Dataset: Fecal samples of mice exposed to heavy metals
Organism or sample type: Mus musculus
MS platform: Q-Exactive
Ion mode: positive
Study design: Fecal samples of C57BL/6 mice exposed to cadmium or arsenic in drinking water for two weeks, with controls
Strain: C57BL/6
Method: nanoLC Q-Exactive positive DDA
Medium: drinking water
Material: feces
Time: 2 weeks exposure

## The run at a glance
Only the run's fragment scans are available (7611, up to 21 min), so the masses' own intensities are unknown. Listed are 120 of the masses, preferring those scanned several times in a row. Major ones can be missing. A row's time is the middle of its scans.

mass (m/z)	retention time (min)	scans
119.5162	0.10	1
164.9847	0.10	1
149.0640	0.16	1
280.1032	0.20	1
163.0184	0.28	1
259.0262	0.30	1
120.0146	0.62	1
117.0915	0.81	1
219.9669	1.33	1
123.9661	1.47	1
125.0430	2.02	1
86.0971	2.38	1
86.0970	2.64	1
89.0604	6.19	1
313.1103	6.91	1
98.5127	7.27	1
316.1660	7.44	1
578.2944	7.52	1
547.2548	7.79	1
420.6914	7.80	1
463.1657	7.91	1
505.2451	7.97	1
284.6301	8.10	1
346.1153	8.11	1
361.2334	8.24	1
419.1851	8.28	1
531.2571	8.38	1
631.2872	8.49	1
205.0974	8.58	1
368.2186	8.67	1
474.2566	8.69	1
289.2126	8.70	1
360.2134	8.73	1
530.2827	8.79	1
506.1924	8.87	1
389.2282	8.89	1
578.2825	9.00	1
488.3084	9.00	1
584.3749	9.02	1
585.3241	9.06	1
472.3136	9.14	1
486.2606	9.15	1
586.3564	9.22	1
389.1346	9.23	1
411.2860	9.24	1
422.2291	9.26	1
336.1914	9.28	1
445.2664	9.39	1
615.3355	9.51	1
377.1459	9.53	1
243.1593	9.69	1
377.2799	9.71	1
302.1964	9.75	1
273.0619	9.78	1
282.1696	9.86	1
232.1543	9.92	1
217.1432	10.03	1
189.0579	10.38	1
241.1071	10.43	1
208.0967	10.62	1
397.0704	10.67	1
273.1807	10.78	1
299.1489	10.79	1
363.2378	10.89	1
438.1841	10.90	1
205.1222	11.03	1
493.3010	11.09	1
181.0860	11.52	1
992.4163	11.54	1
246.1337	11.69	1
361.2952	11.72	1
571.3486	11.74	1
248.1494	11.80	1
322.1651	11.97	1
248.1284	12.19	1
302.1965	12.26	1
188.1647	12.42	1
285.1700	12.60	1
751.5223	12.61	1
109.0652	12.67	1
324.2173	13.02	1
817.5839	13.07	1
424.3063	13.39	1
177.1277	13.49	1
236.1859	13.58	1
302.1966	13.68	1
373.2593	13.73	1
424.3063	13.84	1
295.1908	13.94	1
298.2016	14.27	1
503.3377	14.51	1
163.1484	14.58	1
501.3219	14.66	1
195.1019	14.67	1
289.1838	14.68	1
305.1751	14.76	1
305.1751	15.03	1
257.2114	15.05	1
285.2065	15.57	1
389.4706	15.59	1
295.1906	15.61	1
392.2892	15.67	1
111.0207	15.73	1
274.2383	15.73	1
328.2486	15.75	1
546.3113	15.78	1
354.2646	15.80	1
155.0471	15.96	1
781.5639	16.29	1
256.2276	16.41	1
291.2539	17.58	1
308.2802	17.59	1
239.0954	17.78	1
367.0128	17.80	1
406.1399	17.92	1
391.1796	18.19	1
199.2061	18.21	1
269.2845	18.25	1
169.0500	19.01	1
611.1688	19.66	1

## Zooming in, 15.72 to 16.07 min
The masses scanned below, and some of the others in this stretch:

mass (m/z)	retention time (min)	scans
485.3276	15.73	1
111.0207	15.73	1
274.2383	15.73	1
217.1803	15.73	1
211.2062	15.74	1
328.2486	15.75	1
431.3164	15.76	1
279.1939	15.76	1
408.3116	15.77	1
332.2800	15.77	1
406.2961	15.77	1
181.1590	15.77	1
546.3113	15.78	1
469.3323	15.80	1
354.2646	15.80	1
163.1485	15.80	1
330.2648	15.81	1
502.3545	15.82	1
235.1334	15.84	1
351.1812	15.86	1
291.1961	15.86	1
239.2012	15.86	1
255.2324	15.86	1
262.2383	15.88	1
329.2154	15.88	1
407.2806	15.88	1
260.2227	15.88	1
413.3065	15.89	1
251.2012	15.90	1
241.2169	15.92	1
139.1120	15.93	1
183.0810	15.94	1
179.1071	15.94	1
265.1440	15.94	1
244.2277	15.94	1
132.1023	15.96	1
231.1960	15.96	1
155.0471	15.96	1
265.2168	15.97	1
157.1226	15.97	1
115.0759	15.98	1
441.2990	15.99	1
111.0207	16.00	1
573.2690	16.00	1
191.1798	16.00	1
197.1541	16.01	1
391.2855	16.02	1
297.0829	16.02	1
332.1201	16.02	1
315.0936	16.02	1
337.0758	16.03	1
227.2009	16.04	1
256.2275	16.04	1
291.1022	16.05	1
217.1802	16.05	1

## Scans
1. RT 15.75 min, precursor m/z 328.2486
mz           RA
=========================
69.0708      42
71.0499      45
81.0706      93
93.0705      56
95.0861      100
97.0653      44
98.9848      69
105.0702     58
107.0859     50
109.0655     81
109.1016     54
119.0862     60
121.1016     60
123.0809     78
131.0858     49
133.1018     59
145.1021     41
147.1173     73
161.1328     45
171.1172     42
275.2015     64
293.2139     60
C18H34NO4+; most likely C18H30O4 as [M+NH4]+. No structure assigned. (p = 0.96).
Fragment ions:
  m/z 69.0708 C5H9+
  m/z 71.0499 C4H7O+
  m/z 81.0706 C6H9+
  m/z 93.0705 C7H9+
  m/z 95.0861 C7H11+
  m/z 97.0653 C6H9O+
  m/z 105.0702 C8H9+
  m/z 107.0859 C8H11+
  m/z 109.0655 C7H9O+
  m/z 109.1016 C8H13+
  m/z 119.0862 C9H11+
  m/z 121.1016 C9H13+
  m/z 123.0809 C8H11O+
  m/z 131.0858 C10H11+
  m/z 133.1018 C10H13+
  m/z 145.1021 C11H13+
  m/z 147.1173 C11H15+
  m/z 161.1328 C12H17+
  m/z 171.1172 C13H15+
  m/z 275.2015 C18H27O2+ loss of 2 H2O + NH3
  m/z 293.2139 C18H29O3+ loss of H2O + NH3

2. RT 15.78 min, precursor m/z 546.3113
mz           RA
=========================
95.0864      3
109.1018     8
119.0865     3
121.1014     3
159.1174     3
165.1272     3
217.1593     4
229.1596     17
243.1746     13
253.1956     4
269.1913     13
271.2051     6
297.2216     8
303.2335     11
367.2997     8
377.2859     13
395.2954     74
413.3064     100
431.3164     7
Tentative composition C27H48NO8S+.

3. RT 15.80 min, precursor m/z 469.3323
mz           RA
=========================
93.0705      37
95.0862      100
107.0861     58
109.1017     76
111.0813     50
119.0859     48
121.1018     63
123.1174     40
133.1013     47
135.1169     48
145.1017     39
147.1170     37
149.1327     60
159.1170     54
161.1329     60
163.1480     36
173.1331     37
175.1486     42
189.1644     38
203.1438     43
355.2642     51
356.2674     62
Level 3: related to the [M+H]+ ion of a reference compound, CC(=CCCC(C)C1CCC2(C)C3=CCC4C(C)(C)C(=O)CCC4(C)C3CCC12C)C(=O)O, with +O -H2 (+13.9793 Da). (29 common, 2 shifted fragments) Likely C30H44O4, observed as [M+H]+. The scaffold is a hypothesis.
Fragment ions:
  m/z 93.0705 C7H9+
  m/z 95.0862 C7H11+
  m/z 107.0861 C8H11+
  m/z 109.1017 C8H13+
  m/z 111.0813 C7H11O+
  m/z 119.0859 C9H11+
  m/z 121.1018 C9H13+
  m/z 123.1174 C9H15+
  m/z 133.1013 C10H13+
  m/z 135.1169 C10H15+
  m/z 145.1017 C11H13+
  m/z 147.1170 C11H15+
  m/z 149.1327 C11H17+
  m/z 159.1170 C12H15+
  m/z 161.1329 C12H17+
  m/z 163.1480 C12H19+
  m/z 173.1331 C13H17+
  m/z 175.1486 C13H19+
  m/z 189.1644 C14H21+
  m/z 203.1438 C14H19O+

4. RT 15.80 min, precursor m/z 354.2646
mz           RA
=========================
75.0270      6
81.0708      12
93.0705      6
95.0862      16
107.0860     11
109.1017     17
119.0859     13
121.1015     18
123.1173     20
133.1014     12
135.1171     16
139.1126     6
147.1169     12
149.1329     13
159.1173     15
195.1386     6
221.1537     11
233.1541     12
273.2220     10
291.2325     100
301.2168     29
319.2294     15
Composition C20H36NO4+; not identified further. (p = 1.00).
Fragment ions:
  m/z 81.0708 C6H9+
  m/z 93.0705 C7H9+
  m/z 95.0862 C7H11+
  m/z 107.0860 C8H11+
  m/z 109.1017 C8H13+
  m/z 119.0859 C9H11+
  m/z 121.1015 C9H13+
  m/z 123.1173 C9H15+
  m/z 133.1014 C10H13+
  m/z 135.1171 C10H15+
  m/z 139.1126 C9H15O+
  m/z 147.1169 C11H15+
  m/z 149.1329 C11H17+
  m/z 159.1173 C12H15+
  m/z 195.1386 C12H19O2+ loss of C8H17NO2
  m/z 221.1537 C14H21O2+ loss of C6H15NO2
  m/z 273.2220 C19H29O+
  m/z 291.2325 C19H31O2+ loss of CH5NO2
  m/z 301.2168 C20H29O2+ loss of 2 H2O + NH3
  m/z 319.2294 C20H31O3+ loss of H2O + NH3

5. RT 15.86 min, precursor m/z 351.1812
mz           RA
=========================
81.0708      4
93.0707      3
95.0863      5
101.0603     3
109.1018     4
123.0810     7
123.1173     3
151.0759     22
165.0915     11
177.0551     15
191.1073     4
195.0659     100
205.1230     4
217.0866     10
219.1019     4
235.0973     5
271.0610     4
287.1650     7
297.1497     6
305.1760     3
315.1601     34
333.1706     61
C19H27O6+; most likely C19H26O6 as [M+H]+. No structure assigned. (p = 0.87).
Fragment ions:
  m/z 81.0708 C6H9+
  m/z 95.0863 C7H11+
  m/z 109.1018 C8H13+
  m/z 123.0810 C8H11O+
  m/z 151.0759 C9H11O2+
  m/z 165.0915 C10H13O2+ loss of C9H14O4
  m/z 177.0551 C10H9O3+ loss of C9H18O3
  m/z 195.0659 C10H11O4+ loss of C9H16O2
  m/z 217.0866 C13H13O3+ loss of C6H14O3
  m/z 235.0973 C13H15O4+ loss of C6H12O2
  m/z 287.1650 C18H23O3+ loss of CH2O2 + H2O
  m/z 297.1497 C19H21O3+ loss of 3 H2O
  m/z 315.1601 C19H23O4+ loss of 2 H2O
  m/z 333.1706 C19H25O5+ loss of H2O

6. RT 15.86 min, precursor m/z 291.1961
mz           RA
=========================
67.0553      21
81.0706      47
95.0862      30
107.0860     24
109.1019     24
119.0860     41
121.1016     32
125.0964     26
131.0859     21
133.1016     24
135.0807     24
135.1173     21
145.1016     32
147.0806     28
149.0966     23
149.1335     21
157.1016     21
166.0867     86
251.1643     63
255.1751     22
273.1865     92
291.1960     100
Composition C18H27O3+; not identified further. (p = 1.00).
Fragment ions:
  m/z 67.0553 C5H7+
  m/z 81.0706 C6H9+
  m/z 95.0862 C7H11+ loss of C11H16O3
  m/z 107.0860 C8H11+ loss of C10H16O3
  m/z 109.1019 C8H13+ loss of C10H14O3
  m/z 119.0860 C9H11+ loss of C9H16O3
  m/z 121.1016 C9H13+ loss of C9H14O3
  m/z 125.0964 C8H13O+ loss of C10H14O2
  m/z 131.0859 C10H11+ loss of C8H16O3
  m/z 133.1016 C10H13+ loss of C8H14O3
  m/z 135.0807 C9H11O+ loss of C9H16O2
  m/z 135.1173 C10H15+ loss of C8H12O3
  m/z 145.1016 C11H13+ loss of C7H14O3
  m/z 147.0806 C10H11O+ loss of C8H16O2
  m/z 149.0966 C10H13O+ loss of C8H14O2
  m/z 149.1335 C11H17+ loss of C7H10O3
  m/z 157.1016 C12H13+ loss of C6H14O3
  m/z 251.1643 C15H23O3+ loss of C3H4
  m/z 255.1751 C18H23O+ loss of 2 H2O
  m/z 273.1865 C18H25O2+ loss of H2O
  m/z 291.1960 precursor

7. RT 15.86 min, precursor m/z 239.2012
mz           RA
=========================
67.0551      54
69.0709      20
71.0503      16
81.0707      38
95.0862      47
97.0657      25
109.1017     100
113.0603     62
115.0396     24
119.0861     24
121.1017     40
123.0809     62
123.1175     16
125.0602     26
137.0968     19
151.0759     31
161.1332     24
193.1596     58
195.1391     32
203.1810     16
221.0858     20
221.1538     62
Composition C15H27O2+; not identified further. (p = 1.00).
Fragment ions:
  m/z 67.0551 C5H7+ loss of C10H20O2
  m/z 69.0709 C5H9+ loss of C10H18O2
  m/z 71.0503 C4H7O+ loss of C11H20O
  m/z 81.0707 C6H9+ loss of C9H18O2
  m/z 95.0862 C7H11+ loss of C8H16O2
  m/z 97.0657 C6H9O+ loss of C9H18O
  m/z 109.1017 C8H13+ loss of C7H14O2
  m/z 113.0603 C6H9O2+ loss of C9H18
  m/z 119.0861 C9H11+
  m/z 121.1017 C9H13+ loss of C6H14O2
  m/z 123.0809 C8H11O+ loss of C7H16O
  m/z 123.1175 C9H15+ loss of C6H12O2
  m/z 125.0602 C7H9O2+ loss of C8H18
  m/z 137.0968 C9H13O+ loss of C6H14O
  m/z 161.1332 C12H17+
  m/z 193.1596 C13H21O+ loss of C2H6O
  m/z 195.1391 C12H19O2+ loss of C3H8
  m/z 203.1810 C15H23+ loss of 2 H2O

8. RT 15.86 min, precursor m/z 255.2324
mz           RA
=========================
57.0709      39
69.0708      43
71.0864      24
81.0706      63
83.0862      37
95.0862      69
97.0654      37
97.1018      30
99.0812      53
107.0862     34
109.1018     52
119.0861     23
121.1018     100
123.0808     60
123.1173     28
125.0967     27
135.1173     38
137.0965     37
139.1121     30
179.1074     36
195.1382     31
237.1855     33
Composition C16H31O2+; not identified further. (p = 1.00).
Fragment ions:
  m/z 57.0709 C4H9+ loss of C12H22O2
  m/z 69.0708 C5H9+ loss of C11H22O2
  m/z 71.0864 C5H11+ loss of C11H20O2
  m/z 81.0706 C6H9+ loss of C10H22O2
  m/z 83.0862 C6H11+ loss of C10H20O2
  m/z 95.0862 C7H11+ loss of C9H20O2
  m/z 97.0654 C6H9O+ loss of C10H22O
  m/z 97.1018 C7H13+ loss of C9H18O2
  m/z 99.0812 C6H11O+ loss of C10H20O
  m/z 107.0862 C8H11+
  m/z 109.1018 C8H13+ loss of C8H18O2
  m/z 119.0861 C9H11+
  m/z 121.1018 C9H13+
  m/z 123.0808 C8H11O+
  m/z 123.1173 C9H15+ loss of C7H16O2
  m/z 125.0967 C8H13O+ loss of C8H18O
  m/z 135.1173 C10H15+
  m/z 137.0965 C9H13O+
  m/z 139.1121 C9H15O+ loss of C7H16O

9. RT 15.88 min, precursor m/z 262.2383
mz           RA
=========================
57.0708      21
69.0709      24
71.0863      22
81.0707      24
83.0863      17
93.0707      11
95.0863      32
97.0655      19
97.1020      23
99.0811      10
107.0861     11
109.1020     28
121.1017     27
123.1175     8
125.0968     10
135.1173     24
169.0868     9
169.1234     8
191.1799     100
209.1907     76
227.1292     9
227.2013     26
C14H32NO3+; most likely C14H28O3 as [M+NH4]+. No structure assigned. (p = 0.99). Class: Fatty Acyls.
Fragment ions:
  m/z 57.0708 C4H9+
  m/z 69.0709 C5H9+
  m/z 71.0863 C5H11+ loss of C9H21NO3
  m/z 81.0707 C6H9+
  m/z 83.0863 C6H11+
  m/z 93.0707 C7H9+
  m/z 95.0863 C7H11+
  m/z 97.0655 C6H9O+
  m/z 97.1020 C7H13+
  m/z 99.0811 C6H11O+
  m/z 107.0861 C8H11+
  m/z 109.1020 C8H13+
  m/z 121.1017 C9H13+
  m/z 123.1175 C9H15+
  m/z 125.0968 C8H13O+
  m/z 135.1173 C10H15+
  m/z 191.1799 C14H23+
  m/z 209.1907 C14H25O+ loss of 2 H2O + NH3
  m/z 227.2013 C14H27O2+ loss of H2O + NH3

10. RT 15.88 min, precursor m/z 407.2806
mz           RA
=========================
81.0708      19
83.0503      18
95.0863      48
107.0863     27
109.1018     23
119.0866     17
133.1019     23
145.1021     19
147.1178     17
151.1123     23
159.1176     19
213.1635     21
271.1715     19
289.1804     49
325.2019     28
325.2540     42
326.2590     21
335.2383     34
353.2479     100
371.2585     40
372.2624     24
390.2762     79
C24H39O5+; most likely C24H38O5 as [M+H]+. No structure assigned. (p = 0.91).
Fragment ions:
  m/z 81.0708 C6H9+
  m/z 83.0503 C5H7O+
  m/z 95.0863 C7H11+
  m/z 107.0863 C8H11+
  m/z 109.1018 C8H13+
  m/z 119.0866 C9H11+
  m/z 133.1019 C10H13+
  m/z 145.1021 C11H13+
  m/z 147.1178 C11H15+
  m/z 151.1123 C10H15O+
  m/z 159.1176 C12H15+
  m/z 289.1804 C18H25O3+ loss of C6H14O2
  m/z 325.2019 C18H29O5+ loss of C6H10
  m/z 325.2540 C23H33O+
  m/z 335.2383 C24H31O+
  m/z 353.2479 C24H33O2+ loss of 3 H2O
  m/z 371.2585 C24H35O3+ loss of 2 H2O
Structure candidates for C24H38O5 [M+H]+, most likely first:
  3alpha,12beta-Dihydroxy-11-oxo-5beta-cholan-24-oic Acid, CC(CCC(=O)O)C1CCC2C3CCC4CC(O)CCC4(C)C3C(=O)C(O)C12C (0.05)
  3alpha,6beta,7beta-Trihydroxy-5beta-chol-22-en-24-oic Acid, CC(C=CC(=O)O)C1CCC2C3C(O)C(O)C4CC(O)CCC4(C)C3CCC12C (0.04)
  3alpha,9alpha-Dihydroxy-11-oxo-5beta-cholan-24-oic Acid, CC(CCC(=O)O)C1CCC2C3CCC4CC(O)CCC4(C)C3(O)C(=O)CC12C (0.04)
  CC(CCC(=O)O)C1CCC2C(CC=O)C(C3(C)CCC(O)CC3=O)CCC12C (0.04)
  3-alpha-7-beta-12-keto, CC(CCC(=O)O)C1CCC2C3C(O)CC4CC(O)CCC4(C)C3CC(=O)C12C (0.03)
  not listed (0.80)

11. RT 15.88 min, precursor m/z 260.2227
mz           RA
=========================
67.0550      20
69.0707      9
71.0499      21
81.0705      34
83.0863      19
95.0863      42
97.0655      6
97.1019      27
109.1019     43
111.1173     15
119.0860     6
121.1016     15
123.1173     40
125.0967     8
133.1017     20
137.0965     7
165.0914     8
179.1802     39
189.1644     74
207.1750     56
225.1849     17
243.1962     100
C14H30NO3+; most likely C14H26O3 as [M+NH4]+. No structure assigned. (p = 0.98).
Fragment ions:
  m/z 67.0550 C5H7+
  m/z 69.0707 C5H9+ loss of C9H21NO3
  m/z 71.0499 C4H7O+ loss of C10H23NO2
  m/z 81.0705 C6H9+
  m/z 83.0863 C6H11+ loss of C8H19NO3
  m/z 95.0863 C7H11+
  m/z 97.0655 C6H9O+
  m/z 97.1019 C7H13+ loss of C7H17NO3
  m/z 109.1019 C8H13+
  m/z 111.1173 C8H15+ loss of C6H15NO3
  m/z 119.0860 C9H11+
  m/z 121.1016 C9H13+
  m/z 123.1173 C9H15+
  m/z 125.0967 C8H13O+
  m/z 133.1017 C10H13+
  m/z 137.0965 C9H13O+
  m/z 179.1802 C13H23+
  m/z 189.1644 C14H21+
  m/z 207.1750 C14H23O+ loss of 2 H2O + NH3
  m/z 225.1849 C14H25O2+ loss of H2O + NH3
  m/z 243.1962 C14H27O3+ loss of NH3

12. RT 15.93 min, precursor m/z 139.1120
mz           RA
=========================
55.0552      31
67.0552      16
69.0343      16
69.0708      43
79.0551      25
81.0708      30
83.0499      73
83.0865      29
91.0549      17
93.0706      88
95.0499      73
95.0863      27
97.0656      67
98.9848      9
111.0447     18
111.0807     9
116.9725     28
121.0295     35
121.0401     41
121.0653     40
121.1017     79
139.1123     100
Composition C9H15O+; not identified further. (p = 1.00).
Fragment ions:
  m/z 55.0552 C4H7+ loss of C5H8O
  m/z 67.0552 C5H7+ loss of C4H8O
  m/z 69.0343 C4H5O+ loss of C5H10
  m/z 69.0708 C5H9+ loss of C4H6O
  m/z 79.0551 C6H7+ loss of C3H8O
  m/z 81.0708 C6H9+ loss of C3H6O
  m/z 83.0499 C5H7O+ loss of C4H8
  m/z 83.0865 C6H11+ loss of C3H4O
  m/z 91.0549 C7H7+
  m/z 93.0706 C7H9+ loss of C2H6O
  m/z 95.0499 C6H7O+ loss of C3H8
  m/z 95.0863 C7H11+ loss of C2H4O
  m/z 97.0656 C6H9O+ loss of C3H6
  m/z 111.0807 C7H11O+ loss of C2H4
  m/z 121.1017 C9H13+ loss of H2O
  m/z 139.1123 precursor

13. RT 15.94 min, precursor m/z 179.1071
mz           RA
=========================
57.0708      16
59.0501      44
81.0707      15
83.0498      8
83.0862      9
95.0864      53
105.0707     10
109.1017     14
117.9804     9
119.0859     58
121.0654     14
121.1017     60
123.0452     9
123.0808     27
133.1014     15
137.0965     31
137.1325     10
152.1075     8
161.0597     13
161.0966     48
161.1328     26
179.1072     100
Composition C11H15O2+; not identified further. (p = 1.00).
Fragment ions:
  m/z 57.0708 C4H9+ loss of C7H6O2
  m/z 59.0501 C3H7O+ loss of C8H8O
  m/z 81.0707 C6H9+ loss of C5H6O2
  m/z 83.0498 C5H7O+ loss of C6H8O
  m/z 83.0862 C6H11+ loss of C5H4O2
  m/z 95.0864 C7H11+ loss of C4H4O2
  m/z 105.0707 C8H9+ loss of C3H6O2
  m/z 109.1017 C8H13+ loss of C3H2O2
  m/z 119.0859 C9H11+ loss of C2H4O2
  m/z 121.0654 C8H9O+ loss of C3H6O
  m/z 121.1017 C9H13+ loss of C2H2O2
  m/z 123.0452 C7H7O2+ loss of C4H8
  m/z 123.0808 C8H11O+ loss of C3H4O
  m/z 133.1014 C10H13+ loss of CH2O2
  m/z 137.0965 C9H13O+ loss of C2H2O
  m/z 161.0966 C11H13O+ loss of H2O
  m/z 179.1072 precursor

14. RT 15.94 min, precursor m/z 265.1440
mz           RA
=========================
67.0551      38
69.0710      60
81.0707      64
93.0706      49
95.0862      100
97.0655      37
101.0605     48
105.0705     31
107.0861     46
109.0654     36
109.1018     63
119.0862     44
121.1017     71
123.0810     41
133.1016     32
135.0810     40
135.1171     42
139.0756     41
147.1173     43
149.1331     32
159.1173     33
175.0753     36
Composition C15H21O4+; not identified further. (p = 1.00).
Fragment ions:
  m/z 67.0551 C5H7+ loss of C10H14O4
  m/z 69.0710 C5H9+ loss of C10H12O4
  m/z 81.0707 C6H9+ loss of C9H12O4
  m/z 93.0706 C7H9+ loss of C8H12O4
  m/z 95.0862 C7H11+ loss of C8H10O4
  m/z 97.0655 C6H9O+ loss of C9H12O3
  m/z 101.0605 C5H9O2+ loss of C10H12O2
  m/z 105.0705 C8H9+ loss of C7H12O4
  m/z 107.0861 C8H11+ loss of C7H10O4
  m/z 109.0654 C7H9O+ loss of C8H12O3
  m/z 109.1018 C8H13+ loss of C7H8O4
  m/z 119.0862 C9H11+ loss of C6H10O4
  m/z 121.1017 C9H13+ loss of C6H8O4
  m/z 123.0810 C8H11O+ loss of C7H10O3
  m/z 133.1016 C10H13+ loss of C5H8O4
  m/z 135.0810 C9H11O+ loss of C6H10O3
  m/z 135.1171 C10H15+ loss of C5H6O4
  m/z 139.0756 C8H11O2+ loss of C7H10O2
  m/z 147.1173 C11H15+ loss of C4H6O4
  m/z 149.1331 C11H17+ loss of C4H4O4
  m/z 159.1173 C12H15+ loss of C3H6O4
  m/z 175.0753 C11H11O2+ loss of C4H10O2

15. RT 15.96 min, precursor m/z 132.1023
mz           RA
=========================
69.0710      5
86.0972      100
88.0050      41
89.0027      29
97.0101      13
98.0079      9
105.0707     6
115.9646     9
C6H14NO2+; most likely C6H13NO2 as [M+H]+. No structure assigned. (p = 0.99). Class: Carboxylic acids and derivatives.
Fragment ions:
  m/z 69.0710 C5H9+ loss of CH5NO2
  m/z 86.0972 C5H12N+ loss of CH2O2
Structure candidates for C6H13NO2 [M+H]+, most likely first:
  Leucine, CC(C)CC(N)C(=O)O (0.13)
  Isoleucine, CCC(C)C(N)C(=O)O (0.06)
  Norleucine, CCCCC(N)C(=O)O (0.04)
  not listed (0.77)

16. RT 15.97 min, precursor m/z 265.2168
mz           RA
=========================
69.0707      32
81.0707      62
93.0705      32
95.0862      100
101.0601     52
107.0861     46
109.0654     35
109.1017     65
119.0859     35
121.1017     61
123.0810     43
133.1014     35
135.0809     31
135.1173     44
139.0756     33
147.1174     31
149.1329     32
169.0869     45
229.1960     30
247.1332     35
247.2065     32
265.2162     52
Composition C17H29O2+; not identified further. (p = 1.00).
Fragment ions:
  m/z 69.0707 C5H9+ loss of C12H20O2
  m/z 81.0707 C6H9+ loss of C11H20O2
  m/z 93.0705 C7H9+ loss of C10H20O2
  m/z 95.0862 C7H11+ loss of C10H18O2
  m/z 101.0601 C5H9O2+ loss of C12H20
  m/z 107.0861 C8H11+ loss of C9H18O2
  m/z 109.0654 C7H9O+ loss of C10H20O
  m/z 109.1017 C8H13+ loss of C9H16O2
  m/z 119.0859 C9H11+ loss of C8H18O2
  m/z 121.1017 C9H13+ loss of C8H16O2
  m/z 123.0810 C8H11O+ loss of C9H18O
  m/z 133.1014 C10H13+ loss of C7H16O2
  m/z 135.0809 C9H11O+ loss of C8H18O
  m/z 135.1173 C10H15+ loss of C7H14O2
  m/z 139.0756 C8H11O2+ loss of C9H18
  m/z 147.1174 C11H15+ loss of C6H14O2
  m/z 149.1329 C11H17+ loss of C6H12O2
  m/z 229.1960 C17H25+ loss of 2 H2O
  m/z 247.2065 C17H27O+ loss of H2O
  m/z 265.2162 precursor

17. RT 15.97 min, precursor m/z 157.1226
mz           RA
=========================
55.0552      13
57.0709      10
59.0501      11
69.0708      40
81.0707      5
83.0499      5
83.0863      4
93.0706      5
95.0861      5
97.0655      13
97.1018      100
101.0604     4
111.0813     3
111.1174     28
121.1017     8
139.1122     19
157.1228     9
Composition C9H17O2+; not identified further. (p = 1.00).
Fragment ions:
  m/z 55.0552 C4H7+ loss of C5H10O2
  m/z 57.0709 C4H9+ loss of C5H8O2
  m/z 59.0501 C3H7O+ loss of C6H10O
  m/z 69.0708 C5H9+ loss of C4H8O2
  m/z 81.0707 C6H9+ loss of C3H8O2
  m/z 83.0499 C5H7O+ loss of C4H10O
  m/z 93.0706 C7H9+
  m/z 95.0861 C7H11+ loss of C2H6O2
  m/z 97.0655 C6H9O+ loss of C3H8O
  m/z 97.1018 C7H13+ loss of C2H4O2
  m/z 101.0604 C5H9O2+ loss of C4H8
  m/z 111.1174 C8H15+ loss of CH2O2
  m/z 121.1017 C9H13+ loss of 2 H2O
  m/z 139.1122 C9H15O+ loss of H2O
  m/z 157.1228 precursor

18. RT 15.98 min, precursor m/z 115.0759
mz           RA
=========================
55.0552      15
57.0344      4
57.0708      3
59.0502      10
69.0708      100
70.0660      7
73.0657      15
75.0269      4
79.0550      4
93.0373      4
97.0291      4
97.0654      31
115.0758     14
C6H11O2+; most likely C6H10O2 as [M+H]+. No structure assigned. (p = 0.99).
Fragment ions:
  m/z 55.0552 C4H7+ loss of C2H4O2
  m/z 59.0502 C3H7O+ loss of C3H4O
  m/z 69.0708 C5H9+ loss of CH2O2
  m/z 73.0657 C4H9O+ loss of C2H2O
  m/z 97.0654 C6H9O+ loss of H2O
  m/z 115.0758 precursor

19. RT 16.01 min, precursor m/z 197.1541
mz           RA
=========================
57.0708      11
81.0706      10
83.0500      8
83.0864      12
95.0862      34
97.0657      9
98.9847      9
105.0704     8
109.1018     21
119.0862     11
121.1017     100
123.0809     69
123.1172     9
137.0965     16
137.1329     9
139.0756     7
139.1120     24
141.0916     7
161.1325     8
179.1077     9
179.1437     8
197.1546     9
C12H21O2+; most likely C12H20O2 as [M+H]+. No structure assigned. (p = 0.75).
Fragment ions:
  m/z 57.0708 C4H9+ loss of C8H12O2
  m/z 81.0706 C6H9+ loss of C6H12O2
  m/z 83.0500 C5H7O+ loss of C7H14O
  m/z 83.0864 C6H11+ loss of C6H10O2
  m/z 95.0862 C7H11+ loss of C5H10O2
  m/z 97.0657 C6H9O+ loss of C6H12O
  m/z 105.0704 C8H9+
  m/z 109.1018 C8H13+ loss of C4H8O2
  m/z 119.0862 C9H11+
  m/z 121.1017 C9H13+ loss of C3H8O2
  m/z 123.0809 C8H11O+ loss of C4H10O
  m/z 123.1172 C9H15+ loss of C3H6O2
  m/z 137.0965 C9H13O+ loss of C3H8O
  m/z 137.1329 C10H17+ loss of C2H4O2
  m/z 139.0756 C8H11O2+ loss of C4H10
  m/z 139.1120 C9H15O+ loss of C3H6O
  m/z 141.0916 C8H13O2+ loss of C4H8
  m/z 161.1325 C12H17+ loss of 2 H2O
  m/z 179.1437 C12H19O+ loss of H2O
  m/z 197.1546 precursor

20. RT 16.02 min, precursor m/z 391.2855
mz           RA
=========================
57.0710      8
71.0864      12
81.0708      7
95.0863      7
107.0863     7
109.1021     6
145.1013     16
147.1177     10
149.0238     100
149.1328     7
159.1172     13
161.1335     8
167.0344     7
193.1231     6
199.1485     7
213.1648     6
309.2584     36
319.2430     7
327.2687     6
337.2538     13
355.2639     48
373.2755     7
Composition C24H39O4+; not identified further. (p = 1.00). Class: Steroids and steroid derivatives.
Fragment ions:
  m/z 57.0710 C4H9+
  m/z 71.0864 C5H11+
  m/z 81.0708 C6H9+
  m/z 95.0863 C7H11+
  m/z 107.0863 C8H11+
  m/z 109.1021 C8H13+
  m/z 145.1013 C11H13+
  m/z 147.1177 C11H15+
  m/z 149.0238 C8H5O3+
  m/z 149.1328 C11H17+
  m/z 159.1172 C12H15+
  m/z 161.1335 C12H17+
  m/z 167.0344 C8H7O4+
  m/z 193.1231 C12H17O2+ loss of C12H22O2
  m/z 199.1485 C15H19+ loss of C9H20O4
  m/z 213.1648 C16H21+ loss of C8H18O4
  m/z 309.2584 C23H33+
  m/z 319.2430 C24H31+
  m/z 327.2687 C23H35O+ loss of CH2O2 + H2O
  m/z 337.2538 C24H33O+ loss of 3 H2O
  m/z 355.2639 C24H35O2+ loss of 2 H2O
  m/z 373.2755 C24H37O3+ loss of H2O

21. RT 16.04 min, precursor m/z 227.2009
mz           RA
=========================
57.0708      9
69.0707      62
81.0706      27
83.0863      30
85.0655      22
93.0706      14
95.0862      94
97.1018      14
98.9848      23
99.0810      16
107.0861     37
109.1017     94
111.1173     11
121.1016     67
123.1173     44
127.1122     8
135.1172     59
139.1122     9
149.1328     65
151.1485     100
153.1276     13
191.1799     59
Composition C14H27O2+; not identified further. (p = 1.00).
Fragment ions:
  m/z 57.0708 C4H9+ loss of C10H18O2
  m/z 69.0707 C5H9+ loss of C9H18O2
  m/z 81.0706 C6H9+ loss of C8H18O2
  m/z 83.0863 C6H11+ loss of C8H16O2
  m/z 85.0655 C5H9O+ loss of C9H18O
  m/z 93.0706 C7H9+
  m/z 95.0862 C7H11+ loss of C7H16O2
  m/z 97.1018 C7H13+ loss of C7H14O2
  m/z 99.0810 C6H11O+ loss of C8H16O
  m/z 107.0861 C8H11+
  m/z 109.1017 C8H13+ loss of C6H14O2
  m/z 111.1173 C8H15+ loss of C6H12O2
  m/z 121.1016 C9H13+
  m/z 123.1173 C9H15+ loss of C5H12O2
  m/z 127.1122 C8H15O+ loss of C6H12O
  m/z 139.1122 C9H15O+ loss of C5H12O
  m/z 149.1328 C11H17+
  m/z 151.1485 C11H19+ loss of C3H8O2
  m/z 153.1276 C10H17O+ loss of C4H10O
  m/z 191.1799 C14H23+ loss of 2 H2O

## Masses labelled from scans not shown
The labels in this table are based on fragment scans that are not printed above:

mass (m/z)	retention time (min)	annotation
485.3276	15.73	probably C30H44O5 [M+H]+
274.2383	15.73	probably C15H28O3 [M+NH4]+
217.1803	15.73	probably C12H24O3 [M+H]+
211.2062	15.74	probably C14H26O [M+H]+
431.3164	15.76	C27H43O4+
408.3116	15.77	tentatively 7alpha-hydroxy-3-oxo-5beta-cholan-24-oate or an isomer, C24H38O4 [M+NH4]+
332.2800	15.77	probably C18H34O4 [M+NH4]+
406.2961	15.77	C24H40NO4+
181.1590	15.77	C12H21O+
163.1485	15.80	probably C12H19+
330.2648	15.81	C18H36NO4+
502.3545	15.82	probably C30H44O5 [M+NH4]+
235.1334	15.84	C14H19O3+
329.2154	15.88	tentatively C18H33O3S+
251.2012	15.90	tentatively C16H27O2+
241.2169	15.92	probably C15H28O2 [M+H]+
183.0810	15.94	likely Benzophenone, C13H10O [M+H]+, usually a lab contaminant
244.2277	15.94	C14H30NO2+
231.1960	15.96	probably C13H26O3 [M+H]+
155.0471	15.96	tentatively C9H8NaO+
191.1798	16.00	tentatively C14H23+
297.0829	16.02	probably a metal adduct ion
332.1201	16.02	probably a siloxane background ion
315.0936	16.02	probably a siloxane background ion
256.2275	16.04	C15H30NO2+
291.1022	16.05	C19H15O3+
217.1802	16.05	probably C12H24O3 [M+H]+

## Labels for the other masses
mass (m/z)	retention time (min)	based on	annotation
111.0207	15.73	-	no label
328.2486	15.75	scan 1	probably C18H30O4 [M+NH4]+
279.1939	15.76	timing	probably [M+Na]+ of the molecule that gives 274.2383 (C15H28O3)
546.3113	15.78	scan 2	tentatively C27H48NO8S+
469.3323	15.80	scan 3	probably C30H44O4 [M+H]+
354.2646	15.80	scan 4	C20H36NO4+
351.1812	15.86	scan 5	probably C19H26O6 [M+H]+
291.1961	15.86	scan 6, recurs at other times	C18H27O3+ (perhaps background, or a peak's tail)
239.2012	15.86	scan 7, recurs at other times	C15H27O2+ (perhaps background, or a peak's tail)
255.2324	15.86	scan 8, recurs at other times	C16H31O2+ (perhaps background, or a peak's tail)
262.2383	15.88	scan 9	probably C14H28O3 [M+NH4]+
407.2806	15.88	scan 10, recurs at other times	probably C24H38O5 [M+H]+ (perhaps background, or a peak's tail)
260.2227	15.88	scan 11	probably C14H26O3 [M+NH4]+
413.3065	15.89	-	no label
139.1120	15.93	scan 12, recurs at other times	C9H15O+ (perhaps background, or a peak's tail)
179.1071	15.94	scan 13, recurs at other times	C11H15O2+ (perhaps background, or a peak's tail)
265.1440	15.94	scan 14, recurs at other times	C15H21O4+ (perhaps background, or a peak's tail)
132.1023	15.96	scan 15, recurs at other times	probably C6H13NO2 [M+H]+ (perhaps background, or a peak's tail)
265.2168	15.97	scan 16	C17H29O2+
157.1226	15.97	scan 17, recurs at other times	C9H17O2+ (perhaps background, or a peak's tail)
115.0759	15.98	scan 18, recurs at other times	probably C6H10O2 [M+H]+ (perhaps background, or a peak's tail)
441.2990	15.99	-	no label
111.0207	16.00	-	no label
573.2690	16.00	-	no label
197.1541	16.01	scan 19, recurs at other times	probably C12H20O2 [M+H]+ (perhaps background, or a peak's tail)
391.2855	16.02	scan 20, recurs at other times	C24H39O4+ (perhaps background, or a peak's tail)
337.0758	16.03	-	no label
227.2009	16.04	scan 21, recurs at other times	C14H27O2+ (perhaps background, or a peak's tail)

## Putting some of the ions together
- At 15.73 min, 2 masses probably come from one molecule, C15H28O3: 274.2383 [M+NH4]+ and 279.1939 [M+Na]+.